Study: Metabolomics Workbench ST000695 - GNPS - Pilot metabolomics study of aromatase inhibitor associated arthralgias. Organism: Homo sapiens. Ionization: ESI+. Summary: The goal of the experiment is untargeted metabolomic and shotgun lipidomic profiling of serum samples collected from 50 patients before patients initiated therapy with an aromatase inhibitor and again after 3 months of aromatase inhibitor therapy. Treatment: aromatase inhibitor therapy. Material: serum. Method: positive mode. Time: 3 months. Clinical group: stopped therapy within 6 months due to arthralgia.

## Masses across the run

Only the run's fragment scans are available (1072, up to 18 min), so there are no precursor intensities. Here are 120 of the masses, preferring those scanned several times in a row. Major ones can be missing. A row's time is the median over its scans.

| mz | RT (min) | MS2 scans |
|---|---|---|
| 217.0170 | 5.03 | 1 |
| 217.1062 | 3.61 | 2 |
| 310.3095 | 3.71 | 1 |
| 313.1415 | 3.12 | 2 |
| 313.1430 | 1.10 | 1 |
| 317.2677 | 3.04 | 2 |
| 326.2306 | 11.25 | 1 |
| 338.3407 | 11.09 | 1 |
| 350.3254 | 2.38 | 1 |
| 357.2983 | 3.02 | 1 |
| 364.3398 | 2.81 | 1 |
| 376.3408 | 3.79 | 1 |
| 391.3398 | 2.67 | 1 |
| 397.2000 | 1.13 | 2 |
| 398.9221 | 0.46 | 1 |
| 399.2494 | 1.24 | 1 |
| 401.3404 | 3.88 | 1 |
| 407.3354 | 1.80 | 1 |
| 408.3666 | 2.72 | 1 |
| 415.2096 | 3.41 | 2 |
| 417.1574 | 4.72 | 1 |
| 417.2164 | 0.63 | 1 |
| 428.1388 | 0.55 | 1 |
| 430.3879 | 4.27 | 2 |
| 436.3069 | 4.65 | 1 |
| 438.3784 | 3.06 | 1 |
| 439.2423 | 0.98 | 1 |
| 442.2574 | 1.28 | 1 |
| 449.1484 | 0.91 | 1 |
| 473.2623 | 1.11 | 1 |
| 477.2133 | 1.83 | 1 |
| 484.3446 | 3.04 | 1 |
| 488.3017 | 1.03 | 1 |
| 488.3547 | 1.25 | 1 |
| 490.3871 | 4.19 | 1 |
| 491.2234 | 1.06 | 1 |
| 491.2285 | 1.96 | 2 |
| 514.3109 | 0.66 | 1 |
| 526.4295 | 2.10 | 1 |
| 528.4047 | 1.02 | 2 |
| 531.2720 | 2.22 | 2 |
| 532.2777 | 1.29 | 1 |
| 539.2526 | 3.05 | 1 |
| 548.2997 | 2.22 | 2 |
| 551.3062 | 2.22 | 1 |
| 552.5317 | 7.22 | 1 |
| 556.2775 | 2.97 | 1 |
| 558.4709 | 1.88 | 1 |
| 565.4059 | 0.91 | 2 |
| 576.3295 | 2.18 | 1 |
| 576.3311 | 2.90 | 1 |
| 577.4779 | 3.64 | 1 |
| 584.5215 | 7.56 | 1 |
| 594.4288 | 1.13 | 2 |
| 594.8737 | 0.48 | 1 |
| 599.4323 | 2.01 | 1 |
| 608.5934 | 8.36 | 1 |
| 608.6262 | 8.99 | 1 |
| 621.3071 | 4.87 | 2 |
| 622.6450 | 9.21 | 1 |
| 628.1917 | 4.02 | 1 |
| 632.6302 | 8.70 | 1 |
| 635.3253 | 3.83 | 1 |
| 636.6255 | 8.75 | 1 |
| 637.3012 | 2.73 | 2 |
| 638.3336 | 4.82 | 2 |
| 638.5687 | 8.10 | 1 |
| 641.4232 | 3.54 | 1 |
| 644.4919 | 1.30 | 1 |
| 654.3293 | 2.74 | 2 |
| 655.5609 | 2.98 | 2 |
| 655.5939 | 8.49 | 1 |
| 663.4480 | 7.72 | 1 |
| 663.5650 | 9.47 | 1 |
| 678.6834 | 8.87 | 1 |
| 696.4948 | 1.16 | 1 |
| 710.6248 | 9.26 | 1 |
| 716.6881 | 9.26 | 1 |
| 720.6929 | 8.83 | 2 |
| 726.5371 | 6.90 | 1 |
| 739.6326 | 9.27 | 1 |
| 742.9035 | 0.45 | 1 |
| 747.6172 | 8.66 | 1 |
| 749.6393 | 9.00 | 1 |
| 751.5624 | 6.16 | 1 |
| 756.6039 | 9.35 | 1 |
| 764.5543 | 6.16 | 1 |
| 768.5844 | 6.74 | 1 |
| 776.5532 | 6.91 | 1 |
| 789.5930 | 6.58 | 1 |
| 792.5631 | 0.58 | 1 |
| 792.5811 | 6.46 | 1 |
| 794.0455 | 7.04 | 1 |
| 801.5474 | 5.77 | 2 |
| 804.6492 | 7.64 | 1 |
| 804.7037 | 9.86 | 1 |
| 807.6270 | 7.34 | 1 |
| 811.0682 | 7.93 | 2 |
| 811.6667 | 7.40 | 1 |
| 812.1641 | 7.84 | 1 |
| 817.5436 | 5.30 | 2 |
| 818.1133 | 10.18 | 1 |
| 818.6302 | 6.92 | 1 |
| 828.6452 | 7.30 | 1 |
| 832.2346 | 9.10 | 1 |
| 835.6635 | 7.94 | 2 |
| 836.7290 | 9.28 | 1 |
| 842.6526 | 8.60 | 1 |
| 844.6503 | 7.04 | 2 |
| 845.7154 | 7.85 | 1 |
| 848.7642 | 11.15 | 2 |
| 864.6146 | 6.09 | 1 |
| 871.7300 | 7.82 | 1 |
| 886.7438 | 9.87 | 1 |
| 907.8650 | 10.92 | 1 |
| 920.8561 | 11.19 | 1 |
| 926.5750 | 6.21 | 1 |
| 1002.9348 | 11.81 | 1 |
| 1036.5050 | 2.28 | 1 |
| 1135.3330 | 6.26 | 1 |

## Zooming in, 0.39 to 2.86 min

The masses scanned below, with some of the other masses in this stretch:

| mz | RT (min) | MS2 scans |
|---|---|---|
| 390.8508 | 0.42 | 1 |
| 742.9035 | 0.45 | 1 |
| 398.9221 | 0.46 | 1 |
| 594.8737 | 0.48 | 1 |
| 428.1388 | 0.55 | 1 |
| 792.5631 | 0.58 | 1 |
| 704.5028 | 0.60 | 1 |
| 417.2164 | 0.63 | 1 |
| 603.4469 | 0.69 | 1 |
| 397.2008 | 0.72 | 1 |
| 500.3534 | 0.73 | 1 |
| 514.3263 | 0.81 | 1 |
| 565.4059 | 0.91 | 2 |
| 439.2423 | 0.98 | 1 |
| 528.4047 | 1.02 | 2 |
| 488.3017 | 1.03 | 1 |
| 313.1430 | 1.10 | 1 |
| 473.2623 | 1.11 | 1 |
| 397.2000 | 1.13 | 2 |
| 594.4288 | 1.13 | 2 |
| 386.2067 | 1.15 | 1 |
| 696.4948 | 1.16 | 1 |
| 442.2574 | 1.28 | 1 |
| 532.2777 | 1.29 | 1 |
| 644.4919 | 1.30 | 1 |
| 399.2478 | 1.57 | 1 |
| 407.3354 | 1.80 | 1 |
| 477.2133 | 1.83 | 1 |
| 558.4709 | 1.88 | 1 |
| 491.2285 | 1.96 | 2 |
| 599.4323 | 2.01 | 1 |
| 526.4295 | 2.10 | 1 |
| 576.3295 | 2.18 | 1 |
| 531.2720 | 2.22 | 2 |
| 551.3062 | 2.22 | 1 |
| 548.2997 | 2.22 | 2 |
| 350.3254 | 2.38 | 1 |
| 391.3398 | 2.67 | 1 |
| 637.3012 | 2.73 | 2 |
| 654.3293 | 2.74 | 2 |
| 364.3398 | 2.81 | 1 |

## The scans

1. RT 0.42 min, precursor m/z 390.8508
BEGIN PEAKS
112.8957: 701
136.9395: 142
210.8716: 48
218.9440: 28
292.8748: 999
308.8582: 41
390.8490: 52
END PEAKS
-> Reads as inorganic or metal-containing ion. Estimated probability 0.80.

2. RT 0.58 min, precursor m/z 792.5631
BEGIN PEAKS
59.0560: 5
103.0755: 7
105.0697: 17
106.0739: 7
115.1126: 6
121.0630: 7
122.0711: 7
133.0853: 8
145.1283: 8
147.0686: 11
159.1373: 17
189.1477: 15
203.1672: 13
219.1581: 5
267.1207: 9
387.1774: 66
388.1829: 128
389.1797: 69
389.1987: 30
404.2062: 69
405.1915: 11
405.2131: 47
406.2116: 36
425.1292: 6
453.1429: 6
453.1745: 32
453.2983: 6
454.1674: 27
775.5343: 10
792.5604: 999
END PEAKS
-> Low-mass fragments fit 122.0711 C6H8N3+, 105.0697 C8H9+.

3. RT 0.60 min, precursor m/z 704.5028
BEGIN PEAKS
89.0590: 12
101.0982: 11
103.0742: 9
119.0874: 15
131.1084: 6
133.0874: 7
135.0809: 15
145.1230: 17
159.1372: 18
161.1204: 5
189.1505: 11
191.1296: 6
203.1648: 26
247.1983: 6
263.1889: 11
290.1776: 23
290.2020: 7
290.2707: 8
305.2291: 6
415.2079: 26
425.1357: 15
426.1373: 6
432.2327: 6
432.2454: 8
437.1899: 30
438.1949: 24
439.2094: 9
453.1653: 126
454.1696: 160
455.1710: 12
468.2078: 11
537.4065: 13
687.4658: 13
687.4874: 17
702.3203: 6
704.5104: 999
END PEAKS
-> Low-mass fragments fit 145.1230 C8H17O2+, 135.0809 C9H11O+, 89.0590 C4H9O2+.

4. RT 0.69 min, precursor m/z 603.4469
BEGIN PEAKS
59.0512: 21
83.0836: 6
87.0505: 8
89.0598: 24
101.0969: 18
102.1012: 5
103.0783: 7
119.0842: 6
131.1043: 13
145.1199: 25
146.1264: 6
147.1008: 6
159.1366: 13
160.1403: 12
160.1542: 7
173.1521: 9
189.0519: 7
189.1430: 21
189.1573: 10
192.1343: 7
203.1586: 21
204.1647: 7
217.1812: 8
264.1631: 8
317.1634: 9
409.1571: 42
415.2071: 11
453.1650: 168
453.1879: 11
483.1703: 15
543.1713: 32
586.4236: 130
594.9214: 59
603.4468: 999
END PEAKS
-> Neutral losses: NH3 to 586.4236. Low-mass fragments fit 101.0969 C6H13O+, 89.0598 C4H9O2+.

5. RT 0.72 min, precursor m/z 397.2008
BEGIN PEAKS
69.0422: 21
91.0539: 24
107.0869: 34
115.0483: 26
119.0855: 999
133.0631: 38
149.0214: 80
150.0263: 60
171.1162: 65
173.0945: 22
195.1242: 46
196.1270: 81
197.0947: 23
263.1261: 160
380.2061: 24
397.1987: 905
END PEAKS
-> Tentative composition C24H29O5+. This scan alone may not settle the call. Estimated probability 0.87.
Peak assignments:
- 119.0855: C9H11+
- 171.1162: C13H15+
- 397.1987: C24H29O5+ (precursor)

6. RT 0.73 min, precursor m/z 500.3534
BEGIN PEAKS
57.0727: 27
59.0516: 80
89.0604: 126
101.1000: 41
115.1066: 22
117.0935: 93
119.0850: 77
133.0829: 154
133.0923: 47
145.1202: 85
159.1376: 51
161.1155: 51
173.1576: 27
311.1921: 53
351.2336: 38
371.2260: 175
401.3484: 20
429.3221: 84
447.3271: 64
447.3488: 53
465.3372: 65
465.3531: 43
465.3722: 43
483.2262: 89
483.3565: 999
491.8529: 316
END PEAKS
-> Low-mass fragments fit 119.0850 C9H11+, 89.0604 C4H9O2+.

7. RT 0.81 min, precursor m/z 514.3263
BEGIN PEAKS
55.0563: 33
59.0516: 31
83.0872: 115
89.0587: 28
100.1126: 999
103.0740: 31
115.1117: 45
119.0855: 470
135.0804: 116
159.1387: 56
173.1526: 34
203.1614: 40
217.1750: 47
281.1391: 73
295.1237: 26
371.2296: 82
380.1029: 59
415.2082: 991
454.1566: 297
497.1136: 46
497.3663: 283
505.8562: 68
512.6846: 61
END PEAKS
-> Low-mass fragments fit 159.1387 C9H19O2+, 119.0855 C9H11+, 100.1126 C6H14N+.

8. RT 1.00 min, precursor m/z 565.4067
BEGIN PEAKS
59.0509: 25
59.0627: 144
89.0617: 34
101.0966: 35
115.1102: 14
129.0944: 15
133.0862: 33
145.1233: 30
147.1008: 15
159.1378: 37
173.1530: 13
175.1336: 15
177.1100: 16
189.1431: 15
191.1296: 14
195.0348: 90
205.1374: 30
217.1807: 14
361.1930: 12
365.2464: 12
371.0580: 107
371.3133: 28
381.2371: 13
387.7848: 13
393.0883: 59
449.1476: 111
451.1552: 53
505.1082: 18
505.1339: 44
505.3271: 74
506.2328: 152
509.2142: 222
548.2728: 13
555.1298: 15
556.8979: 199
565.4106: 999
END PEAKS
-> Low-mass fragments fit 145.1233 C8H17O2+, 101.0966 C6H13O+.

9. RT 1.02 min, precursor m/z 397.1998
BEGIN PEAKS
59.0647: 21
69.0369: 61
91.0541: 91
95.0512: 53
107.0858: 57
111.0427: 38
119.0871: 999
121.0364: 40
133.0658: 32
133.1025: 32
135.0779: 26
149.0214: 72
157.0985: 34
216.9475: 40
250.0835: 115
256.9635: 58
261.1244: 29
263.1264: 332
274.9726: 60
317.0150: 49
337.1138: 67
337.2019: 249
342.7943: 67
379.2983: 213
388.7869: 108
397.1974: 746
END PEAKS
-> Low-mass fragments fit 107.0858 C8H11+, 91.0541 C7H7+.

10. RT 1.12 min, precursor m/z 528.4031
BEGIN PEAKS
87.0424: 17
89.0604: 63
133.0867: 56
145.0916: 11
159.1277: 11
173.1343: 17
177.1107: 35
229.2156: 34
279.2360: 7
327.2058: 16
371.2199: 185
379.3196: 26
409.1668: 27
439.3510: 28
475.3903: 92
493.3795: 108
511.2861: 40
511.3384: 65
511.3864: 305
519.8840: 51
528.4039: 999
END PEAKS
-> Low-mass fragments fit 133.0867 C6H13O3+, 89.0604 C4H9O2+. Often a marker: 133.0867 (polyethylene glycol unit), 89.0604 (polyethylene glycol unit); isomers are possible.

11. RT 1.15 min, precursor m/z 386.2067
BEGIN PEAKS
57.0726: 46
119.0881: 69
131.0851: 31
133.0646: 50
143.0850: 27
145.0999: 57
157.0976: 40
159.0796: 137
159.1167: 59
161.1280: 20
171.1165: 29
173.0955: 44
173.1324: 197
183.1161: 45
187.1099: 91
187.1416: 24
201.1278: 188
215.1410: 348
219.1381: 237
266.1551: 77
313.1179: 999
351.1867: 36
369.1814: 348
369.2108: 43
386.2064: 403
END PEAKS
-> Candidate ion formulas, none certain: C21H28N3O4+ 0.41. Neutral losses: NH3 to 369.1814. Low-mass fragments fit 173.1324 C13H17+, 159.1167 C12H15+.

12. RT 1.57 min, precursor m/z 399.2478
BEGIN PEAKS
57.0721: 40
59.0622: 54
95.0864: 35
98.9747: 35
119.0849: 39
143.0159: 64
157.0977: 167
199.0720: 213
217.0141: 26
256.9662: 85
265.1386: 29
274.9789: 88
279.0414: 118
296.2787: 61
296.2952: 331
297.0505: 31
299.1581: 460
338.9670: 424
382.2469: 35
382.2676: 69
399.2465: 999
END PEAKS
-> Low-mass fragments fit 119.0849 C9H11+, 95.0864 C7H11+.

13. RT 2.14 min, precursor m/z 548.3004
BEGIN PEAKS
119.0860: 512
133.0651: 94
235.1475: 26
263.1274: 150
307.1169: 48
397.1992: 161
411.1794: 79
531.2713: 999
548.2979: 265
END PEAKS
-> Tentative composition C33H42NO6+.

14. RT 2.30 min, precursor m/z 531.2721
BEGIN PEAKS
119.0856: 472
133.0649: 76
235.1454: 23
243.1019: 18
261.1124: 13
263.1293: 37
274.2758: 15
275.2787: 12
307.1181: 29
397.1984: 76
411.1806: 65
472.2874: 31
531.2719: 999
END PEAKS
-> Tentative composition C33H39O6+. Another ion of the same compound would help confirm this. Estimated probability 0.80.
Peak assignments:
- 119.0856: C9H11+
- 133.0649: C9H9O+
- 263.1293: C15H19O4+
- 307.1181: C16H19O6+
- 411.1806: C24H27O6+
- 531.2719: C33H39O6+ (precursor)

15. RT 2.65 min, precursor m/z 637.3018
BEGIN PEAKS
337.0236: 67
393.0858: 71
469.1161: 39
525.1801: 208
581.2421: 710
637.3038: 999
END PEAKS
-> Tentative composition C33H51O8P2+. Another ion of the same compound would help confirm this. Estimated probability 0.76.
Peak assignments:
- 337.0236: C11H15O8P2+
- 393.0858: C15H23O8P2+
- 469.1161: C21H27O8P2+
- 525.1801: C25H35O8P2+
- 581.2421: C29H43O8P2+ (C4H8 lost)
- 637.3038: C33H51O8P2+ (precursor)

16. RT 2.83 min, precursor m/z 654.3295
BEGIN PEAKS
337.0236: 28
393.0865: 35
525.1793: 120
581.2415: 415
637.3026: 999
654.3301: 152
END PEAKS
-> Tentatively CC(C)(C)c1ccc(OP2(=O)OCC3(CO2)COP(=O)(Oc2ccc(C(C)(C)C)cc2C(C)(C)C)OC3)c(C(C)(C)C)c1 (C33H50O8P2, [M+NH4]+). Estimated probability 0.63.
Peak assignments:
- 525.1793: C25H35O8P2+
- 581.2415: C29H43O8P2+ (C4H11N lost)
- 637.3026: C33H51O8P2+ (NH3 lost)
- 654.3301: C33H54NO8P2+ (precursor)
Structure candidates for C33H50O8P2 [M+NH4]+, most likely first:
- CC(C)(C)c1ccc(OP2(=O)OCC3(CO2)COP(=O)(Oc2ccc(C(C)(C)C)cc2C(C)(C)C)OC3)c(C(C)(C)C)c1 0.63
- none of these 0.37

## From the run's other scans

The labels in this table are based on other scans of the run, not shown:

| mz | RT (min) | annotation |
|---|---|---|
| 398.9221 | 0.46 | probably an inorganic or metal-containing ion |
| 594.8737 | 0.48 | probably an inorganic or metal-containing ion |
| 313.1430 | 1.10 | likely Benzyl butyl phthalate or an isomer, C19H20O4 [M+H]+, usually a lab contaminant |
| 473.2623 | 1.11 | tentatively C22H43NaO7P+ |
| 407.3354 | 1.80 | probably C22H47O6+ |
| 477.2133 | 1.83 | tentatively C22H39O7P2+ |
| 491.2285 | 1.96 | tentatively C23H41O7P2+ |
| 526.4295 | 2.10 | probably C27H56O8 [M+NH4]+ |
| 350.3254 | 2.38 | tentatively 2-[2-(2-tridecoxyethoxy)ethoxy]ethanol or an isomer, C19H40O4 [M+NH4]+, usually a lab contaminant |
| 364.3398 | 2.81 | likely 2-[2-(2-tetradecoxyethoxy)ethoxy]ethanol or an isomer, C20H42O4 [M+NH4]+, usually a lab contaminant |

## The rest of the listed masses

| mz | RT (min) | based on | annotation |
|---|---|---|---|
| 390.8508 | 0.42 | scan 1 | probably an inorganic or metal-containing ion |
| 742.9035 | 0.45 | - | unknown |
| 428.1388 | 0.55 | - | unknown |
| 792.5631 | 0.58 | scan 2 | unknown |
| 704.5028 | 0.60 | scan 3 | unknown |
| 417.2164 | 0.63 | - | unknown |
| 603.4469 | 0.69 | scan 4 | unknown |
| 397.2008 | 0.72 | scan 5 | tentatively C24H29O5+ |
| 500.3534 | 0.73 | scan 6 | unknown |
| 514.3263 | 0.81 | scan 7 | unknown |
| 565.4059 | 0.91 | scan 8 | unknown |
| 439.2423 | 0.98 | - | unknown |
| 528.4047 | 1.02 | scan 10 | unknown |
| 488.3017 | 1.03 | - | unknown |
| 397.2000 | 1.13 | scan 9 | unknown |
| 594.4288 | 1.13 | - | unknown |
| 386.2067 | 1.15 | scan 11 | unknown |
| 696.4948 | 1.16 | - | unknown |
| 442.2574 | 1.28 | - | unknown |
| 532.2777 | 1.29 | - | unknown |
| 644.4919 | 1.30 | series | probably a PEG-type polymer or detergent, in a series 44.026 Da apart in neutral mass |
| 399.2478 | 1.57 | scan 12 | unknown |
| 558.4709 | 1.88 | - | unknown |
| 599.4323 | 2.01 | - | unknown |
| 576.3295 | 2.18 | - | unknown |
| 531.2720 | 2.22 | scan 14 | tentatively C33H39O6+ |
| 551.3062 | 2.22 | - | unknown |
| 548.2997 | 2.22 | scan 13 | tentatively C33H42NO6+ |
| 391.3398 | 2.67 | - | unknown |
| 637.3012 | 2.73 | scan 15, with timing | probably [M+H]+ of the molecule that gives 654.3293 (C33H50O8P2), usually a lab contaminant |
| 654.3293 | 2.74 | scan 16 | tentatively CC(C)(C)c1ccc(OP2(=O)OCC3(CO2)COP(=O)(Oc2ccc(C(C)(C)C)cc2C(C)(C)C)OC3)c(C(C)(C)C)c1, C33H50O8P2 [M+NH4]+, usually a lab contaminant |

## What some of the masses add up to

- At 2.74 min, 2 masses probably come from one molecule, tentatively CC(C)(C)c1ccc(OP2(=O)OCC3(CO2)COP(=O)(Oc2ccc(C(C)(C)C)cc2C(C)(C)C)OC3)c(C(C)(C)C)c1 (C33H50O8P2), usually a lab contaminant: 654.3293 [M+NH4]+ and 637.3012 [M+H]+.